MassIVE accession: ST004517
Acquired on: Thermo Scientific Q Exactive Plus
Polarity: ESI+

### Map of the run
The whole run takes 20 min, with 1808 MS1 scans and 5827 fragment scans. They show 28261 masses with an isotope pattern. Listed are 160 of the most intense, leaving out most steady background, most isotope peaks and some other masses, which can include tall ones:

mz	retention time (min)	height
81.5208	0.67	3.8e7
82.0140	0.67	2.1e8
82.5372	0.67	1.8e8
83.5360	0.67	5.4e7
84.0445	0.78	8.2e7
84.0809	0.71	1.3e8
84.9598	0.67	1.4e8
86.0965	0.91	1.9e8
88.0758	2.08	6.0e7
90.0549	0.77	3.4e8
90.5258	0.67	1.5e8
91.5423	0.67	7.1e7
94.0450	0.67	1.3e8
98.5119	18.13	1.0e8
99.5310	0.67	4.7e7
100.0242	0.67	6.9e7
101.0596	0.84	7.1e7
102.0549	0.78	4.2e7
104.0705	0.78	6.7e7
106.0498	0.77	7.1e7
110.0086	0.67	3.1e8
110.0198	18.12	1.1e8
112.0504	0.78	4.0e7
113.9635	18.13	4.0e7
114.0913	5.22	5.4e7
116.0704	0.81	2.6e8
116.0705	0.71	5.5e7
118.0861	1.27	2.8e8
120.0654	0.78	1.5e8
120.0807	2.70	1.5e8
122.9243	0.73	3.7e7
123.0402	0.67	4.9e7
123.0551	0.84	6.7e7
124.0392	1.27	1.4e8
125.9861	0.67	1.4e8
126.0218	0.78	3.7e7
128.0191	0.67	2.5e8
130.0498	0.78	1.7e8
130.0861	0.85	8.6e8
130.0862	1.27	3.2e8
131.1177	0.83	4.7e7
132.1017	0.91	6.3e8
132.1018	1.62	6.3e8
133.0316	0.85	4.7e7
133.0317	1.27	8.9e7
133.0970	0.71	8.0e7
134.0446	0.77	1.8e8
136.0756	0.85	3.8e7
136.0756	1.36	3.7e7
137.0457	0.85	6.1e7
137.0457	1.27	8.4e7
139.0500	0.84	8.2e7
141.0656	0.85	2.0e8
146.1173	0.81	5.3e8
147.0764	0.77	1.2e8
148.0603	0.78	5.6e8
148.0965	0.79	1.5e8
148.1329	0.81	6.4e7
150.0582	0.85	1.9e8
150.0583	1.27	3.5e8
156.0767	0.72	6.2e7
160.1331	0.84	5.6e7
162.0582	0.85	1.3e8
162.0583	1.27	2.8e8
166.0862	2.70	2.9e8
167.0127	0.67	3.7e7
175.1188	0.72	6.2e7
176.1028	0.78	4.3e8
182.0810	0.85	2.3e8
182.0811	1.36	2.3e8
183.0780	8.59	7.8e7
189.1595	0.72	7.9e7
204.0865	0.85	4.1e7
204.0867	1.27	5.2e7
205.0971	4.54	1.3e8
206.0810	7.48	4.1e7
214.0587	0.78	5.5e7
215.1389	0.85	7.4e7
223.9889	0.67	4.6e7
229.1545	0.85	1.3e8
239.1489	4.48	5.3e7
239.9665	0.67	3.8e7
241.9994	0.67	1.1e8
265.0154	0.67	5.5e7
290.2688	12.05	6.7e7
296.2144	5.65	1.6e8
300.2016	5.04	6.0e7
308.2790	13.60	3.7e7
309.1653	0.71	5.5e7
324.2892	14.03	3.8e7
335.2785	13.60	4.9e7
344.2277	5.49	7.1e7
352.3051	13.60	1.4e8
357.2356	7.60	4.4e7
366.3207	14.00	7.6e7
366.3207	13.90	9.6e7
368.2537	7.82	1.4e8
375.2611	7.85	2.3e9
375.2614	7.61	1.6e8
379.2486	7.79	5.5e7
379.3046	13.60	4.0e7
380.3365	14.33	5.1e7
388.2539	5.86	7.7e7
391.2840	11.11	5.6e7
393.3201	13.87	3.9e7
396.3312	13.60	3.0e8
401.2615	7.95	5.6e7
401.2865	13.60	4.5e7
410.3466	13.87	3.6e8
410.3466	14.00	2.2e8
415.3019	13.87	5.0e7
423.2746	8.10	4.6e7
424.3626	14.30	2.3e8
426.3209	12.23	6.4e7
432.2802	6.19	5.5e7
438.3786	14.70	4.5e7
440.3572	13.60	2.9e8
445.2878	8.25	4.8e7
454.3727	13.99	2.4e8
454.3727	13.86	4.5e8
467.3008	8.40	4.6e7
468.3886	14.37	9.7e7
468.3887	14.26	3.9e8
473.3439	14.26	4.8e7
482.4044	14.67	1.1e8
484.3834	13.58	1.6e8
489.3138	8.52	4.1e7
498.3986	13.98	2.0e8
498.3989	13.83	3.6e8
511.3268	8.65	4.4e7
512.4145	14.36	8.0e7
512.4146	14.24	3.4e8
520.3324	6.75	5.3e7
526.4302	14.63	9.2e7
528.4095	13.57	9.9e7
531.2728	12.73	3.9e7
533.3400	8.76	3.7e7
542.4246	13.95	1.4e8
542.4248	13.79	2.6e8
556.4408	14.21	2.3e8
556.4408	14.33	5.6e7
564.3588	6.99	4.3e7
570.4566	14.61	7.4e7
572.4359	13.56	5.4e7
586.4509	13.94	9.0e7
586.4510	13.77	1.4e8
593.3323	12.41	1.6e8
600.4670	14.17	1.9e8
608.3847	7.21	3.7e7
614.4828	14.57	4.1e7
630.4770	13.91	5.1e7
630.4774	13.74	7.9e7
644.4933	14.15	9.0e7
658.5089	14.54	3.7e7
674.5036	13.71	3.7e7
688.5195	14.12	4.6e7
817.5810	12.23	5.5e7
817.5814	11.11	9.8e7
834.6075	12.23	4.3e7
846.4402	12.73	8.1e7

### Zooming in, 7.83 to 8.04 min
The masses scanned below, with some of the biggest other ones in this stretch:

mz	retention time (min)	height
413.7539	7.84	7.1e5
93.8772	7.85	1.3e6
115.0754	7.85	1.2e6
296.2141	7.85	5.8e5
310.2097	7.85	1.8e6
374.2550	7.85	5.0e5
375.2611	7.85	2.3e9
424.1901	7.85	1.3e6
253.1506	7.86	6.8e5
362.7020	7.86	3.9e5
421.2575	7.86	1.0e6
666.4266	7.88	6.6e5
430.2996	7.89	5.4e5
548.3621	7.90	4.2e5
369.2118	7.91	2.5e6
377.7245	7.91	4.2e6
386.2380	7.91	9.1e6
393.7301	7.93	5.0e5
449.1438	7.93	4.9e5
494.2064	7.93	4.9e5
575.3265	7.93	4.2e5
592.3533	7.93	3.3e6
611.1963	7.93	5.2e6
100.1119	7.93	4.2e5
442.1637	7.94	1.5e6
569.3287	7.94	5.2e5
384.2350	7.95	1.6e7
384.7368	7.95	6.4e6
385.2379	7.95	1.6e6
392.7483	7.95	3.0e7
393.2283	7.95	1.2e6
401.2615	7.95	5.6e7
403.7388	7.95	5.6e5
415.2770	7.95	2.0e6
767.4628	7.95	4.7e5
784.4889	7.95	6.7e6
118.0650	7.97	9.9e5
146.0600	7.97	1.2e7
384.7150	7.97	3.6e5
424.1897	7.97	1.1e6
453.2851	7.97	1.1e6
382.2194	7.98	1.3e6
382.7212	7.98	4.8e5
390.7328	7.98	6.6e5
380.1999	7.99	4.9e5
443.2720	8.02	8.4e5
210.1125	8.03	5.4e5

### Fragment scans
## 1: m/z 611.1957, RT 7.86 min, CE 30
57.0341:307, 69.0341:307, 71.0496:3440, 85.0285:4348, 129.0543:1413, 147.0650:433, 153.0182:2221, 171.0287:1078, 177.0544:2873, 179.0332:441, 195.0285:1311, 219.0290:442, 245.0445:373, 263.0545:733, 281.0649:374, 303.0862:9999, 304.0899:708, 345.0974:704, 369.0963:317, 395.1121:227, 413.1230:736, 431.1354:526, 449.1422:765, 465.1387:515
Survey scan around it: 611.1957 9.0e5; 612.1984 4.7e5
Level 2: Hesperidin | C28H34O15 | [M+H]+ | COc1ccc(C2CC(=O)c3c(O)cc(OC4OC(COC5OC(C)C(O)C(O)C5O)C(O)C(O)C4O)cc3O2)cc1O The spectrum does not separate it from Neohesperidin (COc1ccc(C2CC(=O)c3c(O)cc(OC4OC(CO)C(O)C(O)C4OC4OC(C)C(O)C(O)C4O)cc3O2)cc1O). (Flavonoids).
Assigned peaks: 57.0341 = C3H5O+; 69.0341 = C4H5O+; 71.0496 = C4H7O+; 85.0285 = C4H5O2+; 129.0543 = C6H9O3+; 147.0650 = C6H11O4+; 153.0182 = C7H5O4+; 171.0287 = C7H7O5+; 177.0544 = C10H9O3+; 179.0332 = C9H7O4+; 195.0285 = C9H7O5+; 219.0290 = C11H7O5+; 245.0445 = C13H9O5+; 263.0545 = C13H11O6+; 281.0649 = C13H13O7+; 303.0862 = C16H15O6+; 345.0974 = C18H17O7+; 369.0963 = C20H17O7+; 413.1230 = C22H21O8+; 465.1387 = C22H25O11+

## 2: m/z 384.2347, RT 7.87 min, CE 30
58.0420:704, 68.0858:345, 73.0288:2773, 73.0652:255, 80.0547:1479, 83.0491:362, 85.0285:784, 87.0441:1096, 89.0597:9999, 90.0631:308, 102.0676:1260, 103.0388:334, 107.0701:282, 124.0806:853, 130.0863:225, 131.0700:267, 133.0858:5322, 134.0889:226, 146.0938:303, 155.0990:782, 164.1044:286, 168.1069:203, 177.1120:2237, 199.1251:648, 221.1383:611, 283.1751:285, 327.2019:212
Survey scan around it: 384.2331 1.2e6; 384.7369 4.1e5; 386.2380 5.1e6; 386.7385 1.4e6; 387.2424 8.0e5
Reads as multiply charged ion. This ion alone may not settle the call. (p = 0.90)

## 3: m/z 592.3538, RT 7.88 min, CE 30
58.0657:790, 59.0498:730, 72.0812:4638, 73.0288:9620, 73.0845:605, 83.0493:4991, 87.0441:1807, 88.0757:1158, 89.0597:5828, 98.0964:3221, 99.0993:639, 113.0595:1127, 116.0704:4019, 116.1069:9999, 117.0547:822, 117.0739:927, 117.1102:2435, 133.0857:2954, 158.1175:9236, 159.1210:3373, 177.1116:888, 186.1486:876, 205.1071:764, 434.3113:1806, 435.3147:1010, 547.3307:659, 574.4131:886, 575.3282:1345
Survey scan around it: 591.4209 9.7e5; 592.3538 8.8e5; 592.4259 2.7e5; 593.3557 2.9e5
Precursor loses NH3 to 575.3282. Formula candidates: C25H54NO14+, score 0.72. Assuming C25H54NO14+: fragments: 575.3282 C25H51O14+, 547.3307 C24H51O13+, 434.3113 C22H44NO7+, 205.1071 C9H17O5+, 186.1486 C10H20NO2+, 177.1116 C8H17O4+, 158.1175 C8H16NO2+, 117.0547 C5H9O3+, 113.0595 C6H9O2+, 89.0597 C4H9O2+, 87.0441 C4H7O2+, 83.0493 C5H7O+, 73.0288 C3H5O2+, 59.0498 C3H7O+. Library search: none.

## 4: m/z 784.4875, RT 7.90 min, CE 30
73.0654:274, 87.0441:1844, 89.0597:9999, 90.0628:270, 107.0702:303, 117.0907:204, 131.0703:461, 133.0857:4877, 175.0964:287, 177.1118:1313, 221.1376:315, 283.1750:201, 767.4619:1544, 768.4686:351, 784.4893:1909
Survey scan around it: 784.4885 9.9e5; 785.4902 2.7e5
[M+NH4]+ of C34H70O18, probably HO-PEG17-OH, OCCOCCOCCOCCOCCOCCOCCOCCOCCOCCOCCOCCOCCOCCOCCOCCOCCO. (p = 0.86). Likely class: Organooxygen compounds.
Assigned peaks: 87.0441 = C4H7O2+; 89.0597 = C4H9O2+ from *CCOCCO; 131.0703 = C6H11O3+; 177.1118 = C8H17O4+ from *CCOCCOCCOCCO; 767.4619 = C34H71O18+; 784.4893 = C34H74NO18+ (precursor)
Candidates for C34H70O18 [M+NH4]+, with the chance of each: HO-PEG17-OH, OCCOCCOCCOCCOCCOCCOCCOCCOCCOCCOCCOCCOCCOCCOCCOCCOCCO 86%; none of these 14%

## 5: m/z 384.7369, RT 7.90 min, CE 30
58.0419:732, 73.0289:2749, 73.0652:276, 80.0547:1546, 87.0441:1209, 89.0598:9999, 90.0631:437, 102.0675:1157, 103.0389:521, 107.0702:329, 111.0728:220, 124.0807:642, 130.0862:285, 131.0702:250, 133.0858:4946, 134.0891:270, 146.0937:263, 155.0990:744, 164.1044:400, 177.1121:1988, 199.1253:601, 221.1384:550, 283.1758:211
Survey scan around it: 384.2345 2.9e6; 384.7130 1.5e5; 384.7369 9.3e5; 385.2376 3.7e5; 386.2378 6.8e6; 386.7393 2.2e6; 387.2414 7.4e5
By mass alone: 103.0389 C4H7O3+, 89.0598 C4H9O2+, 87.0441 C4H7O2+, 73.0289 C3H5O2+. Formula: undetermined. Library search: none. The spectrum may be mixed.

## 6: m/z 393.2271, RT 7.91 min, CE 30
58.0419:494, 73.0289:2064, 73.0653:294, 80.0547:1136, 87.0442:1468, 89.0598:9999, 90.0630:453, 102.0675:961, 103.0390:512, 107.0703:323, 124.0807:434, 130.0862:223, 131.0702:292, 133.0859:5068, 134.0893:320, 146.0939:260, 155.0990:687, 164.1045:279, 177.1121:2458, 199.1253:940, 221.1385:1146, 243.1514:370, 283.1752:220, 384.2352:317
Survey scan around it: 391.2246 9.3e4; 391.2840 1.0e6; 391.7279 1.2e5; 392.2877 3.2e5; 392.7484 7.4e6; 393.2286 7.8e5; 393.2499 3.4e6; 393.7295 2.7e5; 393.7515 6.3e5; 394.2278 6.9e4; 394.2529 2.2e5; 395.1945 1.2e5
Tentatively Loliolide, CC1(C)CC(O)CC2(C)OC(=O)C=C12 (C11H16O3, [2M+H]+). This ion alone may not settle the call. (p = 0.65) The spectrum may be mixed.
Assigned peaks: 73.0289 = C3H5O2+; 87.0442 = C4H7O2+; 103.0390 = C4H7O3+

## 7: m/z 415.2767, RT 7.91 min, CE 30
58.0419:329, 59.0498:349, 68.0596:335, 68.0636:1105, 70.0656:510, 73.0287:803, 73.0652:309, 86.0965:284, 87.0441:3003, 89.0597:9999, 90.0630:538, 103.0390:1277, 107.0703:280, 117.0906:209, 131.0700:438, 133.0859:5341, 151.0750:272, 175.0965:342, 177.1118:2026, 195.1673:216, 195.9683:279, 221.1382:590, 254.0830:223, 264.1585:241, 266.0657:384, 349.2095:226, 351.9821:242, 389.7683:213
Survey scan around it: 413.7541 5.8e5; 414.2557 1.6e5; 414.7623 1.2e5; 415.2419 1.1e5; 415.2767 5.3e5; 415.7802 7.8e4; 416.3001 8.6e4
By mass alone: 103.0390 C4H7O3+, 89.0597 C4H9O2+, 87.0441 C4H7O2+, 73.0287 C3H5O2+, 70.0656 C4H8N+. Formula: undetermined. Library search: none.

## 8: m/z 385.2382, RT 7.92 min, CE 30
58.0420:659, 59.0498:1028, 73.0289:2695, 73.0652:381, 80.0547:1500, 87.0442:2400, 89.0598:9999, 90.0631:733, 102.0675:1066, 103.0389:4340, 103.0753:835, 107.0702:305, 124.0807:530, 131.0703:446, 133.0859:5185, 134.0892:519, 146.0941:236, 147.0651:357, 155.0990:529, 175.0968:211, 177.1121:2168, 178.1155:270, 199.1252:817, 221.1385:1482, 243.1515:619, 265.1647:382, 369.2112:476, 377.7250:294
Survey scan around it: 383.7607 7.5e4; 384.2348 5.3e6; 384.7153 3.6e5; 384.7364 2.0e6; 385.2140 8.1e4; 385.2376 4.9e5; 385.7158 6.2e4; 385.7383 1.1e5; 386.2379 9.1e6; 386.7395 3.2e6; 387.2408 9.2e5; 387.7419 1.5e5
By mass alone: 103.0753 C5H11O2+, 103.0389 C4H7O3+, 89.0598 C4H9O2+, 87.0442 C4H7O2+, 73.0289 C3H5O2+. Formula: undetermined. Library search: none. The spectrum may be mixed.

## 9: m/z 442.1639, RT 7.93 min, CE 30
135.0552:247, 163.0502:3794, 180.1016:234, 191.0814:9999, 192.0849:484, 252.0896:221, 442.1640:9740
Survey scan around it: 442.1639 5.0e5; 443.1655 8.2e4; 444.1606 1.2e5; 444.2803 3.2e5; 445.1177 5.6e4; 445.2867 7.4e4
[M+H]+ of C22H24ClN5O3; a weak lead is O=c1[nH]c2cc(O)ccc2n1CCCN1CCC(n2c(=O)[nH]c3cc(Cl)ccc32)CC1 or something close to it. (p = 0.52). Likely class: Benzimidazoles.
Assigned peaks: 163.0502 = C8H7N2O2+; 191.0814 = C10H11N2O2+; 442.1640 = C22H25ClN5O3+ (precursor)
Candidates for C22H24ClN5O3 [M+H]+, with the chance of each: O=c1[nH]c2cc(O)ccc2n1CCCN1CCC(n2c(=O)[nH]c3cc(Cl)ccc32)CC1 39%; O=c1[nH]c2ccc(O)cc2n1CCCN1CCC(n2c(=O)[nH]c3cc(Cl)ccc32)CC1 21%; O=c1[nH]c2cccc(O)c2n1CCCN1CCC(n2c(=O)[nH]c3cc(Cl)ccc32)CC1 10%; none of these 30%

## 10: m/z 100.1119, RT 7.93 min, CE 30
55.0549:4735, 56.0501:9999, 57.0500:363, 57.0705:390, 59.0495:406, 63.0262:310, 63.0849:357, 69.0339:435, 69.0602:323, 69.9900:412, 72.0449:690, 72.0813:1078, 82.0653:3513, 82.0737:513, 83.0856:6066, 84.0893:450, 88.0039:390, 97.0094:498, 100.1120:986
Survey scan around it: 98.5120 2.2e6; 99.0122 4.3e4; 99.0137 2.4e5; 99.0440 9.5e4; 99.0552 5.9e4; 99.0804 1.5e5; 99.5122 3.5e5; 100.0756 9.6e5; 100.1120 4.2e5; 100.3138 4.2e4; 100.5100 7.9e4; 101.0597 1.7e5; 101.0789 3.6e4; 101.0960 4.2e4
Tentative composition C6H14N+. The call may need more than this one scan. (p = 0.84) The spectrum may be mixed.
Assigned peaks: 55.0549 = C4H7+; 56.0501 = C3H6N+; 72.0813 = C4H10N+; 83.0856 = C6H11+; 100.1120 = C6H14N+ (precursor)
Candidates for C6H13N [M+H]+, with the chance of each: Cyclohexylamine, NC1CCCCC1 42%; none of these 58%

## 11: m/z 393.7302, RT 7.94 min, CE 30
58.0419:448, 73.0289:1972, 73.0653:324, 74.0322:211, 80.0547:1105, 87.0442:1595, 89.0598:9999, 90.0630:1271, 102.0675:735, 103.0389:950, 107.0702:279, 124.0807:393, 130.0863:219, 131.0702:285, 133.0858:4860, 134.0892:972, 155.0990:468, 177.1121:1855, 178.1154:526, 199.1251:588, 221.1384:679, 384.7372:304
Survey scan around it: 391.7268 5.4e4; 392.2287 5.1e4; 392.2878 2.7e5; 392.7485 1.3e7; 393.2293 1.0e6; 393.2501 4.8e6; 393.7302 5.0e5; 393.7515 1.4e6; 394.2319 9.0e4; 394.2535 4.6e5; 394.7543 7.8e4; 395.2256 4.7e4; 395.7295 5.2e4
By mass alone: 103.0389 C4H7O3+, 89.0598 C4H9O2+, 87.0442 C4H7O2+, 73.0289 C3H5O2+. Formula: undetermined. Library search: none. The spectrum may be mixed.

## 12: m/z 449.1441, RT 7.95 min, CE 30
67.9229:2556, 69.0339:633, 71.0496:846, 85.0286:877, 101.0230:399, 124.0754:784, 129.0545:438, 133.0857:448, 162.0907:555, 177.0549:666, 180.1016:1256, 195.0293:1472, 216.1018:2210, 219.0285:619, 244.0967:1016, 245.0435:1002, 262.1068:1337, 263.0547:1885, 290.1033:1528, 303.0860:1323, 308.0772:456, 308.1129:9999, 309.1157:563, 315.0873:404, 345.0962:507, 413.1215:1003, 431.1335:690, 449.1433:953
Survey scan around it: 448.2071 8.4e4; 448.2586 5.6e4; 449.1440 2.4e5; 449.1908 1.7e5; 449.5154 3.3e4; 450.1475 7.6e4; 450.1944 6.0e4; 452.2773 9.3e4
Precursor loses C6H10O4 to 303.0860. By mass alone: 124.0754 C7H10NO+, 85.0286 C4H5O2+, 71.0496 C4H7O+, 69.0339 C4H5O+. Formula: undetermined. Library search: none.

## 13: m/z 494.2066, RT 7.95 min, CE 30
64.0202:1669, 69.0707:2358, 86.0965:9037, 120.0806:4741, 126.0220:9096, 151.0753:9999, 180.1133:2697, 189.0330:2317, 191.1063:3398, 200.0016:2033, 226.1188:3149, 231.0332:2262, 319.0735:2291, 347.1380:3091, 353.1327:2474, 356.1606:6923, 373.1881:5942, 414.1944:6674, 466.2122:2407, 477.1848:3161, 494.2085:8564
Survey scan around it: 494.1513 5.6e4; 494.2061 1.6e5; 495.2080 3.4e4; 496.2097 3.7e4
Likely formula C22H31N5O6S ([M+H]+, ion C22H32N5O6S+). This scan alone may not settle the call. (p = 0.74).
Assigned peaks: 69.0707 = C5H9+; 86.0965 = C5H12N+; 120.0806 = C8H10N+; 126.0220 = C2H8NO3S+; 151.0753 = C9H11O2+; 180.1133 = C9H14N3O+; 191.1063 = C12H15O2+; 226.1188 = C10H16N3O3+; 231.0332 = C10H7N4OS+; 466.2122 = C21H32N5O5S+; 494.2085 = C22H32N5O6S+ (precursor)

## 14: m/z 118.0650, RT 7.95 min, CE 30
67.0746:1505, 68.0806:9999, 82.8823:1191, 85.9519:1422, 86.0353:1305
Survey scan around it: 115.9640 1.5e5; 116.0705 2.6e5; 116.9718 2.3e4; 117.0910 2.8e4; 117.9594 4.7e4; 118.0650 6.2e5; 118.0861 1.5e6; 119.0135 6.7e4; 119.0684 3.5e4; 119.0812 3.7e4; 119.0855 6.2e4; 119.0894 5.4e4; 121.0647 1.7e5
Tentative composition C8H8N+. Possibly formed in the source. Much of the strong signal is not assigned to this ion. The spectrum may be mixed.

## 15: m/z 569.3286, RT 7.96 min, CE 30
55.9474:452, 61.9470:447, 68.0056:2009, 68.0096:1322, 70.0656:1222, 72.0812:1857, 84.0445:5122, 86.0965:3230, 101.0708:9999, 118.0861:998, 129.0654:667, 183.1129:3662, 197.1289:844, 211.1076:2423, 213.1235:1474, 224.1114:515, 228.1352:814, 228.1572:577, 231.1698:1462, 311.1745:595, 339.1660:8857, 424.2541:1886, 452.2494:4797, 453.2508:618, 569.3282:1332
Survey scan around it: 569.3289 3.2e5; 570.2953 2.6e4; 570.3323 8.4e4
Likely formula C26H44N6O8 ([M+H]+, ion C26H45N6O8+). (p = 0.92). Likely class: Polypeptides.
Assigned peaks: 70.0656 = C4H8N+; 72.0812 = C4H10N+; 84.0445 = C4H6NO+; 86.0965 = C5H12N+; 101.0708 = C4H9N2O+; 118.0861 = C5H12NO2+; 129.0654 = C5H9N2O2+; 183.1129 = C9H15N2O2+; 197.1289 = C10H17N2O2+; 211.1076 = C10H15N2O3+; 213.1235 = C10H17N2O3+; 231.1698 = C11H23N2O3+; 311.1745 = C19H23N2O2+; 339.1660 = C15H23N4O5+; 424.2541 = C20H34N5O5+; 452.2494 = C21H34N5O6+; 569.3282 = C26H45N6O8+ (precursor)
Candidates for C26H44N6O8 [M+H]+, with the chance of each: CCC(C)C(NC(=O)C(CCC(N)=O)NC(=O)C(NC(=O)C1CCC(=O)N1)C(C)C)C(=O)NC(C(=O)O)C(C)C (in silico) 6%; CC(C)CC(NC(=O)C(CCC(N)=O)NC(=O)C(NC(=O)C1CCC(=O)N1)C(C)C)C(=O)NC(C(=O)O)C(C)C (in silico) 5%; none of these 89%

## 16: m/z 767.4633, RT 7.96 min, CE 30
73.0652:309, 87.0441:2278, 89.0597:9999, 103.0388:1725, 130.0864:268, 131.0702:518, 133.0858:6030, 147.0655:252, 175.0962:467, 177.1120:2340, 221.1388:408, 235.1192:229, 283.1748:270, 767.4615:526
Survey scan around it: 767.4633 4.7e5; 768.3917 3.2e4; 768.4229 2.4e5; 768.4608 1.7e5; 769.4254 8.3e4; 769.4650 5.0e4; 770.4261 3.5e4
Appears at about the same time as scan 4, and the two masses fit one molecule, C34H70O18, as [M+NH4]+ there and [M+H]+ here. [M+H]+ of C34H70O18, probably HO-PEG17-OH, OCCOCCOCCOCCOCCOCCOCCOCCOCCOCCOCCOCCOCCOCCOCCOCCOCCO. (p = 0.79). Likely class: Organooxygen compounds.
Assigned peaks: 87.0441 = C4H7O2+; 89.0597 = C4H9O2+ from *CCOCCO; 103.0388 = C4H7O3+; 131.0702 = C6H11O3+; 175.0962 = C8H15O4+; 177.1120 = C8H17O4+ from *CCOCCOCCOCCO; 221.1388 = C10H21O5+ from *CCOCCOCCOCCOCCO; 767.4615 = C34H71O18+ (precursor)
Candidates for C34H70O18 [M+H]+, with the chance of each: HO-PEG17-OH, OCCOCCOCCOCCOCCOCCOCCOCCOCCOCCOCCOCCOCCOCCOCCOCCOCCO 79%; none of these 21%

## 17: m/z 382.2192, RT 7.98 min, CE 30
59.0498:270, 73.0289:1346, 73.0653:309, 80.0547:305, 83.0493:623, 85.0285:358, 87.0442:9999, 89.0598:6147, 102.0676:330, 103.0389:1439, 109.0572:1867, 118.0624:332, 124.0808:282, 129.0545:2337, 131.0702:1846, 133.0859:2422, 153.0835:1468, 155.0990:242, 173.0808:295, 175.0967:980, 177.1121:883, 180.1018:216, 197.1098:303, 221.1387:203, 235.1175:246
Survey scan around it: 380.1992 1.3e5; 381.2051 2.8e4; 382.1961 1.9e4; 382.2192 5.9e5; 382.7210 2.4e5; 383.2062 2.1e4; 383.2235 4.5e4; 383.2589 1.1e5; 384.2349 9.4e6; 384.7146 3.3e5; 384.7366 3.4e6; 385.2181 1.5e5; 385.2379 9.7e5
By mass alone: 131.0702 C6H11O3+, 129.0545 C6H9O3+, 103.0389 C4H7O3+, 89.0598 C4H9O2+, 87.0442 C4H7O2+, 83.0493 C5H7O+, 73.0289 C3H5O2+. Formula: undetermined. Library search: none.

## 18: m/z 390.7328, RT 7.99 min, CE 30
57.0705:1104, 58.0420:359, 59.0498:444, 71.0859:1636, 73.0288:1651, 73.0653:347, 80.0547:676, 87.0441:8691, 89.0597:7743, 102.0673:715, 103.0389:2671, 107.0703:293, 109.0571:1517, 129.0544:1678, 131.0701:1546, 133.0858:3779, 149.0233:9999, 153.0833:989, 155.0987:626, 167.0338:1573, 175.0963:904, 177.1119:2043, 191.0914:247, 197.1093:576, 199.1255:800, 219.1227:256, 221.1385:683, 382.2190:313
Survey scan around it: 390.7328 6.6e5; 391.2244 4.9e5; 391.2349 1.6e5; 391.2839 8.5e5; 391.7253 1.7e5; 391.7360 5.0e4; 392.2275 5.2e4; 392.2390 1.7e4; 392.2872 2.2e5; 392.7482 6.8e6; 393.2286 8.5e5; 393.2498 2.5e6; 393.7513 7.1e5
By mass alone: 131.0701 C6H11O3+, 129.0544 C6H9O3+, 103.0389 C4H7O3+, 89.0597 C4H9O2+, 87.0441 C4H7O2+, 73.0288 C3H5O2+, 71.0859 C5H11+, 57.0705 C4H9+. Formula: undetermined. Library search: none. The spectrum may be mixed.

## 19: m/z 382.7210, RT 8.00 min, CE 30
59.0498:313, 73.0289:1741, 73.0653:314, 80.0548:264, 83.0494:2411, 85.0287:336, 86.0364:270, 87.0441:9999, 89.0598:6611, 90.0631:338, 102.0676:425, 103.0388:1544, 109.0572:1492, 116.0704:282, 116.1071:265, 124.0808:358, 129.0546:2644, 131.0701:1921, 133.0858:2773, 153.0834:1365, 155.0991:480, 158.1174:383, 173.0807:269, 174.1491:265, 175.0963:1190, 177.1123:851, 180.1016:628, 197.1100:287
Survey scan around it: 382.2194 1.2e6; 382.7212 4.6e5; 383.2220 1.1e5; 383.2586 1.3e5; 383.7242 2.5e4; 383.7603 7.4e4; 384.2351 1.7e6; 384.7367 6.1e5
By mass alone: 131.0701 C6H11O3+, 129.0546 C6H9O3+, 103.0388 C4H7O3+, 89.0598 C4H9O2+, 87.0441 C4H7O2+, 83.0494 C5H7O+, 73.0289 C3H5O2+. Formula: undetermined. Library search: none. The spectrum may be mixed.

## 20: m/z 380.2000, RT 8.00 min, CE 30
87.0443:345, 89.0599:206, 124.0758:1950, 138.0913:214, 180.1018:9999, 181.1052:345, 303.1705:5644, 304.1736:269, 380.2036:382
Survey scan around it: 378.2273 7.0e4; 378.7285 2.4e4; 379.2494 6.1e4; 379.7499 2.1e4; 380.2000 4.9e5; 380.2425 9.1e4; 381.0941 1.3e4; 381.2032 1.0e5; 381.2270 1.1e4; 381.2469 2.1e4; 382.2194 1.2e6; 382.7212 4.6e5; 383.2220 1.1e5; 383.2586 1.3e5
C19H30N3O3S+ fits the precursor's mass; [M+H]+ of C19H29N3O3S. Structure not assigned.
Assigned peaks: 124.0758 = C7H10NO+; 180.1018 = C10H14NO2+; 303.1705 = C17H23N2O3+; 380.2036 = C19H30N3O3S+ (precursor)

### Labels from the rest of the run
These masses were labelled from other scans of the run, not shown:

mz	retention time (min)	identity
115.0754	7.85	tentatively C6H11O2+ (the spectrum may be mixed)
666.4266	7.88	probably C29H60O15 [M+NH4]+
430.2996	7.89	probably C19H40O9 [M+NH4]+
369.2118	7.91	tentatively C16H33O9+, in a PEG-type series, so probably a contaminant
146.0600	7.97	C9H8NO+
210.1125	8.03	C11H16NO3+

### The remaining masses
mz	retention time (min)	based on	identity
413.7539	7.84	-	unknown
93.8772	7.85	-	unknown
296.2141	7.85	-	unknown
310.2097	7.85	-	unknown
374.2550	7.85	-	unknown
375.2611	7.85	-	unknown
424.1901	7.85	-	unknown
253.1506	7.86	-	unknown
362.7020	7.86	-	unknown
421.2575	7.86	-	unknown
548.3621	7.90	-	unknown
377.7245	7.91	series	likely an ethoxylated polymer, one of a series 44.026 Da apart in neutral mass
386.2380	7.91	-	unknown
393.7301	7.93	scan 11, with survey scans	probably an isotope peak of 393.2283
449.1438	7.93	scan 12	unknown
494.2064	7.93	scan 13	probably C22H31N5O6S [M+H]+
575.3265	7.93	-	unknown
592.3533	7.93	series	likely an ethoxylated polymer, one of a series 44.026 Da apart in neutral mass
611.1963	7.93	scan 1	putatively Hesperidin or an isomer, C28H34O15 [M+H]+
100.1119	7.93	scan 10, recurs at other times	tentatively C6H14N+ (the spectrum may be mixed) (perhaps background, or a peak's tail)
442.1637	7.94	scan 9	tentatively O=c1[nH]c2cc(O)ccc2n1CCCN1CCC(n2c(=O)[nH]c3cc(Cl)ccc32)CC1 or an isomer, C22H24ClN5O3 [M+H]+
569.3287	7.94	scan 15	probably C26H44N6O8 [M+H]+
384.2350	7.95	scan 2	probably a multiply charged ion, in a PEG-type series, so probably a contaminant
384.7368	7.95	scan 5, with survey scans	probably an isotope peak of 384.2350
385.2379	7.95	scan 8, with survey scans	probably an isotope peak of 384.2350
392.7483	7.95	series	likely an ethoxylated polymer, one of a series 44.026 Da apart in neutral mass
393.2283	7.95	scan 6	tentatively Loliolide, C11H16O3 [2M+H]+ (the spectrum may be mixed)
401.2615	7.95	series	likely an ethoxylated polymer, one of a series 44.026 Da apart in neutral mass
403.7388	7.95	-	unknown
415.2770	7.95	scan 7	unknown
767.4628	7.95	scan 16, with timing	probably [M+H]+ of the molecule that gives 784.4889 (likely HO-PEG17-OH), usually a lab contaminant
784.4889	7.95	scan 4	likely HO-PEG17-OH, C34H70O18 [M+NH4]+, usually a lab contaminant
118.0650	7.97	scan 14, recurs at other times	tentatively C8H8N+ (the spectrum may be mixed) (perhaps background, or a peak's tail)
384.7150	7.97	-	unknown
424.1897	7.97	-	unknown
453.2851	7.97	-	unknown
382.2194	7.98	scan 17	unknown
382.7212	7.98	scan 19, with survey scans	probably an isotope peak of 382.2194
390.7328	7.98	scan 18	unknown
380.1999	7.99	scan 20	probably C19H29N3O3S [M+H]+
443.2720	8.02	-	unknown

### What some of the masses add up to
- At 7.95 min, 2 masses probably come from one molecule, likely HO-PEG17-OH (C34H70O18), usually a lab contaminant: 784.4889 [M+NH4]+ and 767.4628 [M+H]+.